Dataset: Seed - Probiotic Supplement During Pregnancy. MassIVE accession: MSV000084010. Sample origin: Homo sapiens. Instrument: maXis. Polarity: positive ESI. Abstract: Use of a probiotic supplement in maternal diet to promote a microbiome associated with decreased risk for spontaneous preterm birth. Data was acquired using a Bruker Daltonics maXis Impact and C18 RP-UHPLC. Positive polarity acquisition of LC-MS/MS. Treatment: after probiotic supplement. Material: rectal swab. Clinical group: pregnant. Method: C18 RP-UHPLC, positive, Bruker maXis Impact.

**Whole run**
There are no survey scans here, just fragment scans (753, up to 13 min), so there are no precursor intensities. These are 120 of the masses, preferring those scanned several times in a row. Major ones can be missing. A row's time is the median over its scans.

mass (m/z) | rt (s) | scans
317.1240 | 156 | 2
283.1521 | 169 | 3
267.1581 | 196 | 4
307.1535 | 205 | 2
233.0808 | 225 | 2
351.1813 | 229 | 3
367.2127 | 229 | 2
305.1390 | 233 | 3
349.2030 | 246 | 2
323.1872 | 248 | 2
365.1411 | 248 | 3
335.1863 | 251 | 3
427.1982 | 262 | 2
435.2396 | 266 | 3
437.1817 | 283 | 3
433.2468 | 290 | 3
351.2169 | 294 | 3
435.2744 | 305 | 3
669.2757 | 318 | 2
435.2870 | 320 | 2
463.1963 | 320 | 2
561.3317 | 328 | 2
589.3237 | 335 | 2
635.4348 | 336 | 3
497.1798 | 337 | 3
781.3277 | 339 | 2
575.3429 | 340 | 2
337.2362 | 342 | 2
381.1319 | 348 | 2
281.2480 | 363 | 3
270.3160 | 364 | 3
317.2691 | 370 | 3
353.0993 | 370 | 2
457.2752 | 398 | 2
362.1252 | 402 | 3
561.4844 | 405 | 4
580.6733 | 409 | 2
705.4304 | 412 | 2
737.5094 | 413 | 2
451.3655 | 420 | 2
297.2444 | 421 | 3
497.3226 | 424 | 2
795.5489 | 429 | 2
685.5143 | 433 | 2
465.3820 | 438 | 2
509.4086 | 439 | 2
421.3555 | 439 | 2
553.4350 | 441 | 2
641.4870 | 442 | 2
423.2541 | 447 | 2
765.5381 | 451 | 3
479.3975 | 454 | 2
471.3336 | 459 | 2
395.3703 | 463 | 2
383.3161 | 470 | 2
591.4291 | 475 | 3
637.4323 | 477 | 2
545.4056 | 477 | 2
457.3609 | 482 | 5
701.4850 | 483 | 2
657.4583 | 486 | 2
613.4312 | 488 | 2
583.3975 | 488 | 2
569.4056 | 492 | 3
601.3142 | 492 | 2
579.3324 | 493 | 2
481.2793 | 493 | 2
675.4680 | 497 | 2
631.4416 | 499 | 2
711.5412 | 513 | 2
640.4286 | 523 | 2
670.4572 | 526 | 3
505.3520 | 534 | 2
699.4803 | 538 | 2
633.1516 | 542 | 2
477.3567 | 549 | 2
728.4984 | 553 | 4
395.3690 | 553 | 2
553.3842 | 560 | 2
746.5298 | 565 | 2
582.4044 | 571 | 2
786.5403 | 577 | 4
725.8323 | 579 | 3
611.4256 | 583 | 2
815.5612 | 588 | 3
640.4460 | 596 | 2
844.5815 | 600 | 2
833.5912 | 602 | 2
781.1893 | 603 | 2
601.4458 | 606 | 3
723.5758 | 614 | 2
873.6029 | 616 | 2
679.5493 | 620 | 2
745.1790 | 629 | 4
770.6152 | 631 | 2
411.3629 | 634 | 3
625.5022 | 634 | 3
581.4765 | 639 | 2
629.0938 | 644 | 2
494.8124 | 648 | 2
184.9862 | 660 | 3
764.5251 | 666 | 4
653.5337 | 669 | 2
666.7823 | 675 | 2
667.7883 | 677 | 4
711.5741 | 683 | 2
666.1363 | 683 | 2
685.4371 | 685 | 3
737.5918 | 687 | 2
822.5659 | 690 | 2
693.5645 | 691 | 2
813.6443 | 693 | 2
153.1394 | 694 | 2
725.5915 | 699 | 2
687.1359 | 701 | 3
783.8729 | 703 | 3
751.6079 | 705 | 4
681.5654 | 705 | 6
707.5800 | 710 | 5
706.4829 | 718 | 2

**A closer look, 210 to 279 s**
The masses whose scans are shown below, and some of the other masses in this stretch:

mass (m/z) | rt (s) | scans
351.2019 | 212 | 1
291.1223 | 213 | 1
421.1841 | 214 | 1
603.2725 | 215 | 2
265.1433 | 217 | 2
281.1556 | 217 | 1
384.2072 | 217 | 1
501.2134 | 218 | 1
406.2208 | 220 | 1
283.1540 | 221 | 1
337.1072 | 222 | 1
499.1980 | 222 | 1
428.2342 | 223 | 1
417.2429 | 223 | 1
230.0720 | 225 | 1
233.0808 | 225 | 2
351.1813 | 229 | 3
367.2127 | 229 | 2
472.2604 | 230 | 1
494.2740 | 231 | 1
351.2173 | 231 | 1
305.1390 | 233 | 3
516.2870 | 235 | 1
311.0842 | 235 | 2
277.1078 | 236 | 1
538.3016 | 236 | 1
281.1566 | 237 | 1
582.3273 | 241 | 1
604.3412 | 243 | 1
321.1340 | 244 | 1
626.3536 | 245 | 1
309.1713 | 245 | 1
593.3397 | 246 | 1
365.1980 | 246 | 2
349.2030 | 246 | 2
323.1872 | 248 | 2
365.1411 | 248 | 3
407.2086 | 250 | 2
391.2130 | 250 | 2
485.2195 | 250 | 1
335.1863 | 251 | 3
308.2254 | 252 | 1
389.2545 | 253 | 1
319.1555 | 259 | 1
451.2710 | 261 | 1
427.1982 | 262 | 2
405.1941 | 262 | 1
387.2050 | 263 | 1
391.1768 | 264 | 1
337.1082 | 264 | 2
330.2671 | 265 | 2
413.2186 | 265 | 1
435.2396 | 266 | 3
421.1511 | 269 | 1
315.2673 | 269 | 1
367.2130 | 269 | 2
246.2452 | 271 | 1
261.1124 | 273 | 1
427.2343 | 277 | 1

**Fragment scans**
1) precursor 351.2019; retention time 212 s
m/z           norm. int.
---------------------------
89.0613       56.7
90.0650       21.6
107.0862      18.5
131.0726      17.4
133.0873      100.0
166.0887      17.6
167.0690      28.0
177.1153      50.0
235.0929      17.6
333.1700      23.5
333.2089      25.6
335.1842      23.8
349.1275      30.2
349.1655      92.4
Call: By mass alone: 107.0862 C8H11+, 89.0613 C4H9O2+. Often a marker: 89.0613 (polyethylene glycol unit); isomers are possible.

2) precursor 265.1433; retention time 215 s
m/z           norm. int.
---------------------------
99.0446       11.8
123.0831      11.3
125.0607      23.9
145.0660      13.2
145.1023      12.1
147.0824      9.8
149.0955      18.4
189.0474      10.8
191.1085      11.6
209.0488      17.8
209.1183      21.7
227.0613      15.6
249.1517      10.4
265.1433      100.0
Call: Ion formula C15H21O4+; adduct and structure open.
Peaks: 99.0446: C5H7O2+ loss of C10H14O2; 125.0607: C7H9O2+ loss of C8H12O2; 145.0660: C10H9O+ loss of C5H12O3; 145.1023: C11H13+ loss of C4H8O4; 147.0824: C10H11O+ loss of C5H10O3; 149.0955: C10H13O+ loss of C5H8O3; 191.1085: C12H15O2+ loss of C3H6O2; 209.1183: C12H17O3+ loss of C3H4O; 265.1433: C15H21O4+ precursor

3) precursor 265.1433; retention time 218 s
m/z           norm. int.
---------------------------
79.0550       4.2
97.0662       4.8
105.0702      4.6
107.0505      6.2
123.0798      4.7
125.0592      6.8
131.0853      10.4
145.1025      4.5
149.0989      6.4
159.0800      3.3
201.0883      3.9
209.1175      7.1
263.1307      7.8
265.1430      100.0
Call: C15H21O4+; most likely C15H20O4 as [M+H]+. No structure assigned.
Peaks: 79.0550: C6H7+ loss of C9H14O4; 97.0662: C6H9O+ loss of C9H12O3; 105.0702: C8H9+ loss of C7H12O4; 107.0505: C7H7O+ loss of C8H14O3; 123.0798: C8H11O+ loss of C7H10O3; 125.0592: C7H9O2+ loss of C8H12O2; 131.0853: C10H11+ loss of C5H10O4; 145.1025: C11H13+ loss of C4H8O4; 159.0800: C11H11O+ loss of C4H10O3; 209.1175: C12H17O3+ loss of C3H4O; 265.1430: C15H21O4+ precursor

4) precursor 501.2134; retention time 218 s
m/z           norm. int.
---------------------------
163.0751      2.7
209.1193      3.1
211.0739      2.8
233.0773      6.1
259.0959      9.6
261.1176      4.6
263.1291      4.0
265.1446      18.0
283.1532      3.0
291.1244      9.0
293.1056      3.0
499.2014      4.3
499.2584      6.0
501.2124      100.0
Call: C25H34NaO9+; most likely C25H34O9 as [M+Na]+. No structure assigned. This ion alone may not settle the call.
Peaks: 209.1193: C12H17O3+; 233.0773: C11H14NaO4+; 263.1291: C15H19O4+; 291.1244: C16H19O5+; 293.1056: C15H17O6+; 501.2124: C25H34NaO9+ precursor

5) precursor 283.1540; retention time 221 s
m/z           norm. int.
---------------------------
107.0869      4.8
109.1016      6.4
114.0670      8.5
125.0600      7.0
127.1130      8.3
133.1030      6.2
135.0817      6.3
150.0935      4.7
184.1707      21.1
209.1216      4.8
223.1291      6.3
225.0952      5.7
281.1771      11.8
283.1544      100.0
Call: Ion formula probably C15H23O5+. This ion alone may not settle the call.

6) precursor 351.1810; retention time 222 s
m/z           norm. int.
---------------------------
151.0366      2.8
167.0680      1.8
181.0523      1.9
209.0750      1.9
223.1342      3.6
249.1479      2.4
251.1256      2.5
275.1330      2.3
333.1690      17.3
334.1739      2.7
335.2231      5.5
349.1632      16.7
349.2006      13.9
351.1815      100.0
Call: Ion formula probably C17H28NaO6+.

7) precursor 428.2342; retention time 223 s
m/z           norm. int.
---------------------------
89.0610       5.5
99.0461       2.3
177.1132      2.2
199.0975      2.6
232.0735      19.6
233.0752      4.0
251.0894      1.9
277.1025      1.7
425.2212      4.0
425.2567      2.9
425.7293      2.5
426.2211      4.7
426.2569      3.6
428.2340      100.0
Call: By mass alone: 99.0461 C5H7O2+, 89.0610 C4H9O2+. Often a marker: 89.0610 (polyethylene glycol unit); isomers are possible.

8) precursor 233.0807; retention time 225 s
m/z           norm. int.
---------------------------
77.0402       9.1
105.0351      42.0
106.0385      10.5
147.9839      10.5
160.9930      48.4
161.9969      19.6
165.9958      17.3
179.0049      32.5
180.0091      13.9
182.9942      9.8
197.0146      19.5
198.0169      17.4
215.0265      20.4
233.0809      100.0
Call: Ion formula C11H14NaO4+; adduct and structure open. Much of the strong signal is not assigned to this ion.

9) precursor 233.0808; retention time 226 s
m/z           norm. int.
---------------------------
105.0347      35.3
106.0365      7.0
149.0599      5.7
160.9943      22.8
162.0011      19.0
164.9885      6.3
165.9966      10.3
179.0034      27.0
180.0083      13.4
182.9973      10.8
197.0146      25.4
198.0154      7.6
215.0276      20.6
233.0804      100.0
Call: Tentatively 2-(2-Hydroxyethoxy)ethyl benzoate, O=C(OCCOCCO)c1ccccc1 (C11H14O4, [M+Na]+). Much of the strong signal is not assigned to this ion.

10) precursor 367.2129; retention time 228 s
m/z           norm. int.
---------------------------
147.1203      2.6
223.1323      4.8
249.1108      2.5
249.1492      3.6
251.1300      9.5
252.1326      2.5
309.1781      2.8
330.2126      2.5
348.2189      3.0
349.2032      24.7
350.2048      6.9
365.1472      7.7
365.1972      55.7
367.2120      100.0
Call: Ion formula probably C18H32NaO6+.

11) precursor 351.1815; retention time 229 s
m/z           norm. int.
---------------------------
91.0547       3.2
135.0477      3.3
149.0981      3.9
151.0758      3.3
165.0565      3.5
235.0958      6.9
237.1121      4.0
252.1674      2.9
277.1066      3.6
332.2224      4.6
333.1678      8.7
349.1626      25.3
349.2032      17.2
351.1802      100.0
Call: Ion formula probably C17H28NaO6+. This scan alone may not settle the call.

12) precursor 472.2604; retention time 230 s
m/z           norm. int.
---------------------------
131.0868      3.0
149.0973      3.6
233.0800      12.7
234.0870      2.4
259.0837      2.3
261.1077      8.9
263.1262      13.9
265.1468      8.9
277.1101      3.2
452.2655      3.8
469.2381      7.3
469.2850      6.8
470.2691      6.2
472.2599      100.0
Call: Candidate ion formulas, none certain: C20H44NO7P2+ 0.09.

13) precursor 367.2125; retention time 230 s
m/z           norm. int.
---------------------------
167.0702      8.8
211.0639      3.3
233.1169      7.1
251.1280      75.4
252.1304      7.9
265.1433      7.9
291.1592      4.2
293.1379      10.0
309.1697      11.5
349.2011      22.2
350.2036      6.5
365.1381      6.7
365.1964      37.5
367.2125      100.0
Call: Ion formula probably C20H31O6+.
Peaks: 167.0702: C9H11O3+; 233.1169: C14H17O3+ loss of C6H14O3; 251.1280: C14H19O4+ loss of C6H12O2; 265.1433: C15H21O4+ loss of C5H10O2; 291.1592: C17H23O4+ loss of C3H8O2; 293.1379: C16H21O5+ loss of C4H10O; 309.1697: C17H25O5+ loss of C3H6O; 349.2011: C20H29O5+ loss of H2O; 367.2125: C20H31O6+ precursor

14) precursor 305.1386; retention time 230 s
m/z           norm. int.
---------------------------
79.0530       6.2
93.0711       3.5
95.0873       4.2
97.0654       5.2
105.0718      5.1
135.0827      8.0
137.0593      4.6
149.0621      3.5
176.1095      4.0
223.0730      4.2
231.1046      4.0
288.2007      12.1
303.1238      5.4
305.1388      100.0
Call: Ion formula probably C15H22NaO5+. This scan alone may not settle the call.
Peaks: 93.0711: C7H9+; 95.0873: C7H11+; 97.0654: C6H9O+; 105.0718: C8H9+; 231.1046: C14H15O3+; 305.1388: C15H22NaO5+ precursor
Candidates for C15H22O5 [M+Na]+, with the chance of each: 2-[2-(2-ethoxyethoxy)ethoxy]ethyl benzoate, CCOCCOCCOCCOC(=O)c1ccccc1 0.20; something else 0.80

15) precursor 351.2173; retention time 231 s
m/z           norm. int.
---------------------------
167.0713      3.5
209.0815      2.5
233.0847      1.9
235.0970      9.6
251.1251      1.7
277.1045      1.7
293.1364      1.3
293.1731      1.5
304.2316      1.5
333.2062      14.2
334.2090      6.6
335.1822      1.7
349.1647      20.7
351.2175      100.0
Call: Ion formula probably C18H32NaO5+. This scan alone may not settle the call.
Peaks: 167.0713: C9H11O3+; 235.0970: C11H16NaO4+ loss of C7H16O; 251.1251: C12H20NaO4+ loss of C6H12O; 293.1364: C14H22NaO5+ loss of C4H10; 333.2062: C18H30NaO4+ loss of H2O; 335.1822: C17H28NaO5+ loss of CH4; 351.2175: C18H32NaO5+ precursor

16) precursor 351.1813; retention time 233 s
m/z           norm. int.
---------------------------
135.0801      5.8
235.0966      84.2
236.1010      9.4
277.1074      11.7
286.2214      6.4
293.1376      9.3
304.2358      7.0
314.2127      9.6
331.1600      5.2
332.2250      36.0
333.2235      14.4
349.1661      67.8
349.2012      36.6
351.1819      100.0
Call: Ion formula probably C17H28NaO6+. This scan alone may not settle the call.

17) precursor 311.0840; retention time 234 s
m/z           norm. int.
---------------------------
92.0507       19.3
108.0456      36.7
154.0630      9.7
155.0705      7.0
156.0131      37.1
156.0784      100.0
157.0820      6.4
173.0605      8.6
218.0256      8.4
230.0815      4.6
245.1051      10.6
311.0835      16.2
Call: [M+H]+ of C12H14N4O4S; a weak lead is Sulfadimethoxine, COc1cc(NS(=O)(=O)c2ccc(N)cc2)nc(OC)n1 or something close to it. This scan alone may not settle the call.
Peaks: 92.0507: C6H6N+; 108.0456: C6H6NO+; 155.0705: C8H11O3+ loss of C4H4N4OS; 156.0131: C6H6NO2S+ loss of C6H9N3O2; 245.1051: C12H13N4O2+ loss of H2O2S; 311.0835: C12H15N4O4S+ precursor
Candidates for C12H14N4O4S [M+H]+, with the chance of each: Sulfadimethoxine, COc1cc(NS(=O)(=O)c2ccc(N)cc2)nc(OC)n1 0.34; Sulfadoxine, COc1ncnc(NS(=O)(=O)c2ccc(N)cc2)c1OC 0.09; sulphamoprine, COc1cc(OC)nc(NS(=O)(=O)c2ccc(N)cc2)n1 0.07; something else 0.50

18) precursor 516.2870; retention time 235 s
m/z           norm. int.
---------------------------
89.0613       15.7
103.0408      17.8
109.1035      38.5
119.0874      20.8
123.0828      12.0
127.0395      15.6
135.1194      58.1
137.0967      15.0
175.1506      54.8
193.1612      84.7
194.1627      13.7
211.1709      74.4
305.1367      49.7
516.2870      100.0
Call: By mass alone: 89.0613 C4H9O2+. Often a marker: 89.0613 (polyethylene glycol unit); isomers are possible.

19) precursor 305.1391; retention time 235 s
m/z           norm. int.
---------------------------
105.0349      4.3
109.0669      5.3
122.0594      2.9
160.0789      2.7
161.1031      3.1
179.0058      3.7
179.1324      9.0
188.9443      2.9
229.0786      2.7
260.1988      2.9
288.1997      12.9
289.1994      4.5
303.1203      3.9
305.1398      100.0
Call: Ion formula probably C15H22NaO5+. This scan alone may not settle the call.

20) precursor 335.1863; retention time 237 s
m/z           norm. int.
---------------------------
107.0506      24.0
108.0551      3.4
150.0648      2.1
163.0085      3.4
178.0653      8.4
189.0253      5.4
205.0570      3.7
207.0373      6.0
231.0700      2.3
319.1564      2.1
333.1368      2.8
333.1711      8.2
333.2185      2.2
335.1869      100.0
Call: Ion formula probably C17H28NaO5+. This ion alone may not settle the call.

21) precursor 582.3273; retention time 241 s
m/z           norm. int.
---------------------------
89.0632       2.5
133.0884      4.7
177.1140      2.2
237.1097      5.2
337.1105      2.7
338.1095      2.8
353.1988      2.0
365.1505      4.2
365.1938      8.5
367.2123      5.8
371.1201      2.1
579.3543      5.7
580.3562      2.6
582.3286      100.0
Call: No annotation.

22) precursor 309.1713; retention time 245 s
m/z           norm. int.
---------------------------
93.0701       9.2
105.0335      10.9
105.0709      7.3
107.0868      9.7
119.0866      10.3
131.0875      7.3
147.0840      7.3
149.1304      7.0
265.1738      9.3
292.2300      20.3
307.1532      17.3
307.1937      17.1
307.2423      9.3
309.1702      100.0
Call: By mass alone: 107.0868 C8H11+.

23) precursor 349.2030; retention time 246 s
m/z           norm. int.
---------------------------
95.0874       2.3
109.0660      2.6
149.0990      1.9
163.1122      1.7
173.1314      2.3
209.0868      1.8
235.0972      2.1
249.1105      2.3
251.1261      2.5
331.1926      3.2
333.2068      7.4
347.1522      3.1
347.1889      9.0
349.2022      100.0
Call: Ion formula probably C18H30NaO5+. This ion alone may not settle the call.

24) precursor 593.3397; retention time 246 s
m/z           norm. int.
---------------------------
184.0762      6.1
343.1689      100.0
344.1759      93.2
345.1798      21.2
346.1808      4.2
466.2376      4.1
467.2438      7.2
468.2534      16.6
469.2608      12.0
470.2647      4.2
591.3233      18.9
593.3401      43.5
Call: C33H45N4O6+; most likely C33H44N4O6 as [M+H]+. No structure assigned. Likely class: Tetrapyrroles and derivatives. This scan alone may not settle the call.
Peaks: 184.0762: C12H10NO+; 344.1759: C22H22N3O+; 467.2438: C28H35O6+ loss of C5H10N4; 469.2608: C28H37O6+ loss of C5H8N4; 593.3401: C33H45N4O6+ precursor
Candidates for C33H44N4O6 [M+H]+, with the chance of each: CCC1=C(C)C(=O)NC1CC1=NC(=Cc2[nH]c(CC3NC(=O)C(CC)C3C)c(C)c2CCC(=O)O)C(CCC(=O)O)=C1C (in silico) 0.10; CCC=C(C)C(Cc1[nH]c(C=C2N=C(CC3NC(=O)C(C)=C3CC)C(C)=C2CCC(=O)O)c(CCC(=O)O)c1C)NC=O 0.03; something else 0.87

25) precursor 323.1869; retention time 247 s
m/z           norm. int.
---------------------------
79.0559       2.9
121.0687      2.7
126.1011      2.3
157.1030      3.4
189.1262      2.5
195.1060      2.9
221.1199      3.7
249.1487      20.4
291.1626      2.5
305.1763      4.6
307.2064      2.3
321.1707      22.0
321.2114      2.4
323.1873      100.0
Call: Ion formula probably C16H28NaO5+. This scan alone may not settle the call.
Peaks: 79.0559: C6H7+; 157.1030: C12H13+; 221.1199: C13H17O3+; 305.1763: C16H26NaO4+ loss of H2O; 323.1873: C16H28NaO5+ precursor

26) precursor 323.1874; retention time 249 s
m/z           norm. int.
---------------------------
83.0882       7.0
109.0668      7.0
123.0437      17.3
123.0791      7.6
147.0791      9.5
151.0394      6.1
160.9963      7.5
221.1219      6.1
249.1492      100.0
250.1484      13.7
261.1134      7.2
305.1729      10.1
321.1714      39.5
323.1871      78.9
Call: Ion formula probably C18H27O5+. This scan alone may not settle the call.
Peaks: 109.0668: C7H9O+; 123.0437: C7H7O2+; 123.0791: C8H11O+; 147.0791: C10H11O+ loss of C8H16O4; 151.0394: C8H7O3+ loss of C10H20O2; 249.1492: C15H21O3+ loss of C3H6O2; 261.1134: C15H17O4+; 305.1729: C18H25O4+ loss of H2O; 323.1871: C18H27O5+ precursor
Candidates for C18H26O5 [M+H]+, with the chance of each: 4-(2,3,4-triethoxyphenyl)hex-3-enoic acid, CCOc1ccc(C(=CCC(=O)O)CC)c(OCC)c1OCC 0.09; ethyl 2-(4,5-dihydroxy-2-octanoylphenyl)acetate, CCCCCCCC(=O)c1cc(O)c(O)cc1CC(=O)OCC 0.05; COC(=O)CCc1cc(OC)c(OC)c(OC)c1CC=C(C)C 0.03; something else 0.83

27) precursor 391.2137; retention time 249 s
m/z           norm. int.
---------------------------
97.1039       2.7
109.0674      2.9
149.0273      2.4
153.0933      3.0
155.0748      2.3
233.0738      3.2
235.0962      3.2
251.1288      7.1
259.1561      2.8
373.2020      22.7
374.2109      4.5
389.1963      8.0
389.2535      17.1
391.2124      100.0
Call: Ion formula probably C20H32NaO6+. This scan alone may not settle the call.

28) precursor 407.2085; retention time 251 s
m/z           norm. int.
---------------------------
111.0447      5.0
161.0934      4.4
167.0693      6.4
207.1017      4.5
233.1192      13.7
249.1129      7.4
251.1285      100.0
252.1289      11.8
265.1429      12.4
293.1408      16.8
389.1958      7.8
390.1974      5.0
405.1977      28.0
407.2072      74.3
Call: Ion formula probably C20H32NaO7+. This scan alone may not settle the call.
Peaks: 111.0447: C6H7O2+; 161.0934: C9H14NaO+; 233.1192: C14H17O3+; 293.1408: C16H21O5+; 389.1958: C20H30NaO6+ loss of H2O; 407.2072: C20H32NaO7+ precursor

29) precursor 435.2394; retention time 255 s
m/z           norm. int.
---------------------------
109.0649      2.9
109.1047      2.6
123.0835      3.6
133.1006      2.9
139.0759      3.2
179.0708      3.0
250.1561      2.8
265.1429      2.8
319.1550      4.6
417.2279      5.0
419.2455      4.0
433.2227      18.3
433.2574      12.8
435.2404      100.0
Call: Precursor loses H2O to 417.2279.

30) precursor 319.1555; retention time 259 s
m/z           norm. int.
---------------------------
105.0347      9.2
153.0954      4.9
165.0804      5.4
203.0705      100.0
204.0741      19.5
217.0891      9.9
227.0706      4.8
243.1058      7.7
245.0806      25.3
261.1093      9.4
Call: Ion formula probably C18H23O5+.
Peaks: 105.0347: C7H5O+; 203.0705: C12H11O3+ loss of C6H12O2; 245.0806: C14H13O4+ loss of C4H10O

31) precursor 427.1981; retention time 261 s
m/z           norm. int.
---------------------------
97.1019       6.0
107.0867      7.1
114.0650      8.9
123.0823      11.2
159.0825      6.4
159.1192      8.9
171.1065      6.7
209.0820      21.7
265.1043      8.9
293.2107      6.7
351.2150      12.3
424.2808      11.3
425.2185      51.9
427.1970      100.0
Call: By mass alone: 123.0823 C8H11O+, 107.0867 C8H11+, 97.1019 C7H13+.

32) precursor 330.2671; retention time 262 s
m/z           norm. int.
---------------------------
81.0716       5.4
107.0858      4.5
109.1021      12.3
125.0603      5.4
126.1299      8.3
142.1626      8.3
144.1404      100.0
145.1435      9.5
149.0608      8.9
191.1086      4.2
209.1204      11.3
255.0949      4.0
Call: Ion formula probably C18H36NO4+. This scan alone may not settle the call.
Peaks: 81.0716: C6H9+; 107.0858: C8H11+; 109.1021: C8H13+; 125.0603: C7H9O2+; 144.1404: C8H18NO+ loss of C10H18O3; 149.0608: C9H9O2+

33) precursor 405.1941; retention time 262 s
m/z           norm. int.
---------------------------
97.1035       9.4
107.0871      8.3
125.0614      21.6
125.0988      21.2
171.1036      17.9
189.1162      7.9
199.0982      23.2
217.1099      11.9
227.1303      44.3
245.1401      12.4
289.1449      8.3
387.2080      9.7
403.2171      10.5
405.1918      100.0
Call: By mass alone: 107.0871 C8H11+. Candidate ion formulas, none certain: C22H29O7+ 0.16.

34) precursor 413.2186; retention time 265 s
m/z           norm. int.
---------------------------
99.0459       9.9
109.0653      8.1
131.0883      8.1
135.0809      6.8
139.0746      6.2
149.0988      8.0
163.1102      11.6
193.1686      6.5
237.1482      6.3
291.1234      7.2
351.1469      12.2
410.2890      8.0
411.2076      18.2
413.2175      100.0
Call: Ion formula probably C19H34NaO8+. This ion alone may not settle the call.

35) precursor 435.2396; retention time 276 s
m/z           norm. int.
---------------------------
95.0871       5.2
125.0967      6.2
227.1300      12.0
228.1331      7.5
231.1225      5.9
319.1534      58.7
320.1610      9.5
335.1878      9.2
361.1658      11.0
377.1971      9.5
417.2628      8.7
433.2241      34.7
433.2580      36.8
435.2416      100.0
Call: By mass alone: 95.0871 C7H11+.

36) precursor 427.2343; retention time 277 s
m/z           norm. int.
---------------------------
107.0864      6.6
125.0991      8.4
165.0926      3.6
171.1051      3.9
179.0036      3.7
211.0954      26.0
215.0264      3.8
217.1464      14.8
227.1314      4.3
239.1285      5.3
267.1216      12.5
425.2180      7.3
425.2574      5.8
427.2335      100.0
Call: Ion formula probably C20H36NaO8+. This ion alone may not settle the call.

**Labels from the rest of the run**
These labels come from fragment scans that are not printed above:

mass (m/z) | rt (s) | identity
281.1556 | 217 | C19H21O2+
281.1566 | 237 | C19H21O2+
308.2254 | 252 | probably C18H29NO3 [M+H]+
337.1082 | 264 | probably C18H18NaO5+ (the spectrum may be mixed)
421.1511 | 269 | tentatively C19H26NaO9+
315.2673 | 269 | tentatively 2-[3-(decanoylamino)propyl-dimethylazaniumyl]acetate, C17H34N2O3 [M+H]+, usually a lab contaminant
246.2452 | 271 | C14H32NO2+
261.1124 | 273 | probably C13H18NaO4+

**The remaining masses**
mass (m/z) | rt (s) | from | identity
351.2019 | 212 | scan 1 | no label
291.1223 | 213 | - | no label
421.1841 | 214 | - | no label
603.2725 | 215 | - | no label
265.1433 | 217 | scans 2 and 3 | probably C15H20O4 [M+H]+
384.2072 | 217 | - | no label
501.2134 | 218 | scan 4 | probably C25H34O9 [M+Na]+
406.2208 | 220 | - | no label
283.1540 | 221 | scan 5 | tentatively C15H23O5+
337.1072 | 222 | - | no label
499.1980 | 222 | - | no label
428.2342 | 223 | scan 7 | no label
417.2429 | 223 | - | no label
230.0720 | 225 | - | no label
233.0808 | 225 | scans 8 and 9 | tentatively 2-(2-Hydroxyethoxy)ethyl benzoate, C11H14O4 [M+Na]+ (the spectrum may be mixed), usually a lab contaminant
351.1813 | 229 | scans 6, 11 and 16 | tentatively C17H28NaO6+
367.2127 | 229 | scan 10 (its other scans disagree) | tentatively C18H32NaO6+
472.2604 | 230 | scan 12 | no label
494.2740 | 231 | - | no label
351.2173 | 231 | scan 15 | tentatively C18H32NaO5+
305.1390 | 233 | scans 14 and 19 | tentatively C15H22NaO5+
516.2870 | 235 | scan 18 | no label
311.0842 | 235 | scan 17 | tentatively Sulfadimethoxine or an isomer, C12H14N4O4S [M+H]+, often an added standard
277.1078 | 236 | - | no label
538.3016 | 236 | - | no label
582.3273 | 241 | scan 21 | no label
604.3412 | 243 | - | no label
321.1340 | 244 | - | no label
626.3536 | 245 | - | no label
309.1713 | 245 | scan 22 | no label
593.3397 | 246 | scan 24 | probably C33H44N4O6 [M+H]+
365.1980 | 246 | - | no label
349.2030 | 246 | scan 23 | tentatively C18H30NaO5+
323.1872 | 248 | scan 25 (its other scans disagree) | tentatively C16H28NaO5+
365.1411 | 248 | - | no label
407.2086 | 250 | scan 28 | tentatively C20H32NaO7+
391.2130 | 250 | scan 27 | tentatively C20H32NaO6+
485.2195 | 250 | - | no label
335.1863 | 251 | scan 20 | tentatively C17H28NaO5+
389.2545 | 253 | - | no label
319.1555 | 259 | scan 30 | tentatively C18H23O5+
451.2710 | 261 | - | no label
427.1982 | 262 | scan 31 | no label
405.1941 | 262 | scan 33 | no label
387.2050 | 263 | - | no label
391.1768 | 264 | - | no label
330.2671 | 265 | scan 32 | tentatively C18H36NO4+
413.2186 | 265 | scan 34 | tentatively C19H34NaO8+
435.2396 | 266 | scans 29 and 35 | no label
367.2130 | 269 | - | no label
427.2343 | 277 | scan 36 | tentatively C20H36NaO8+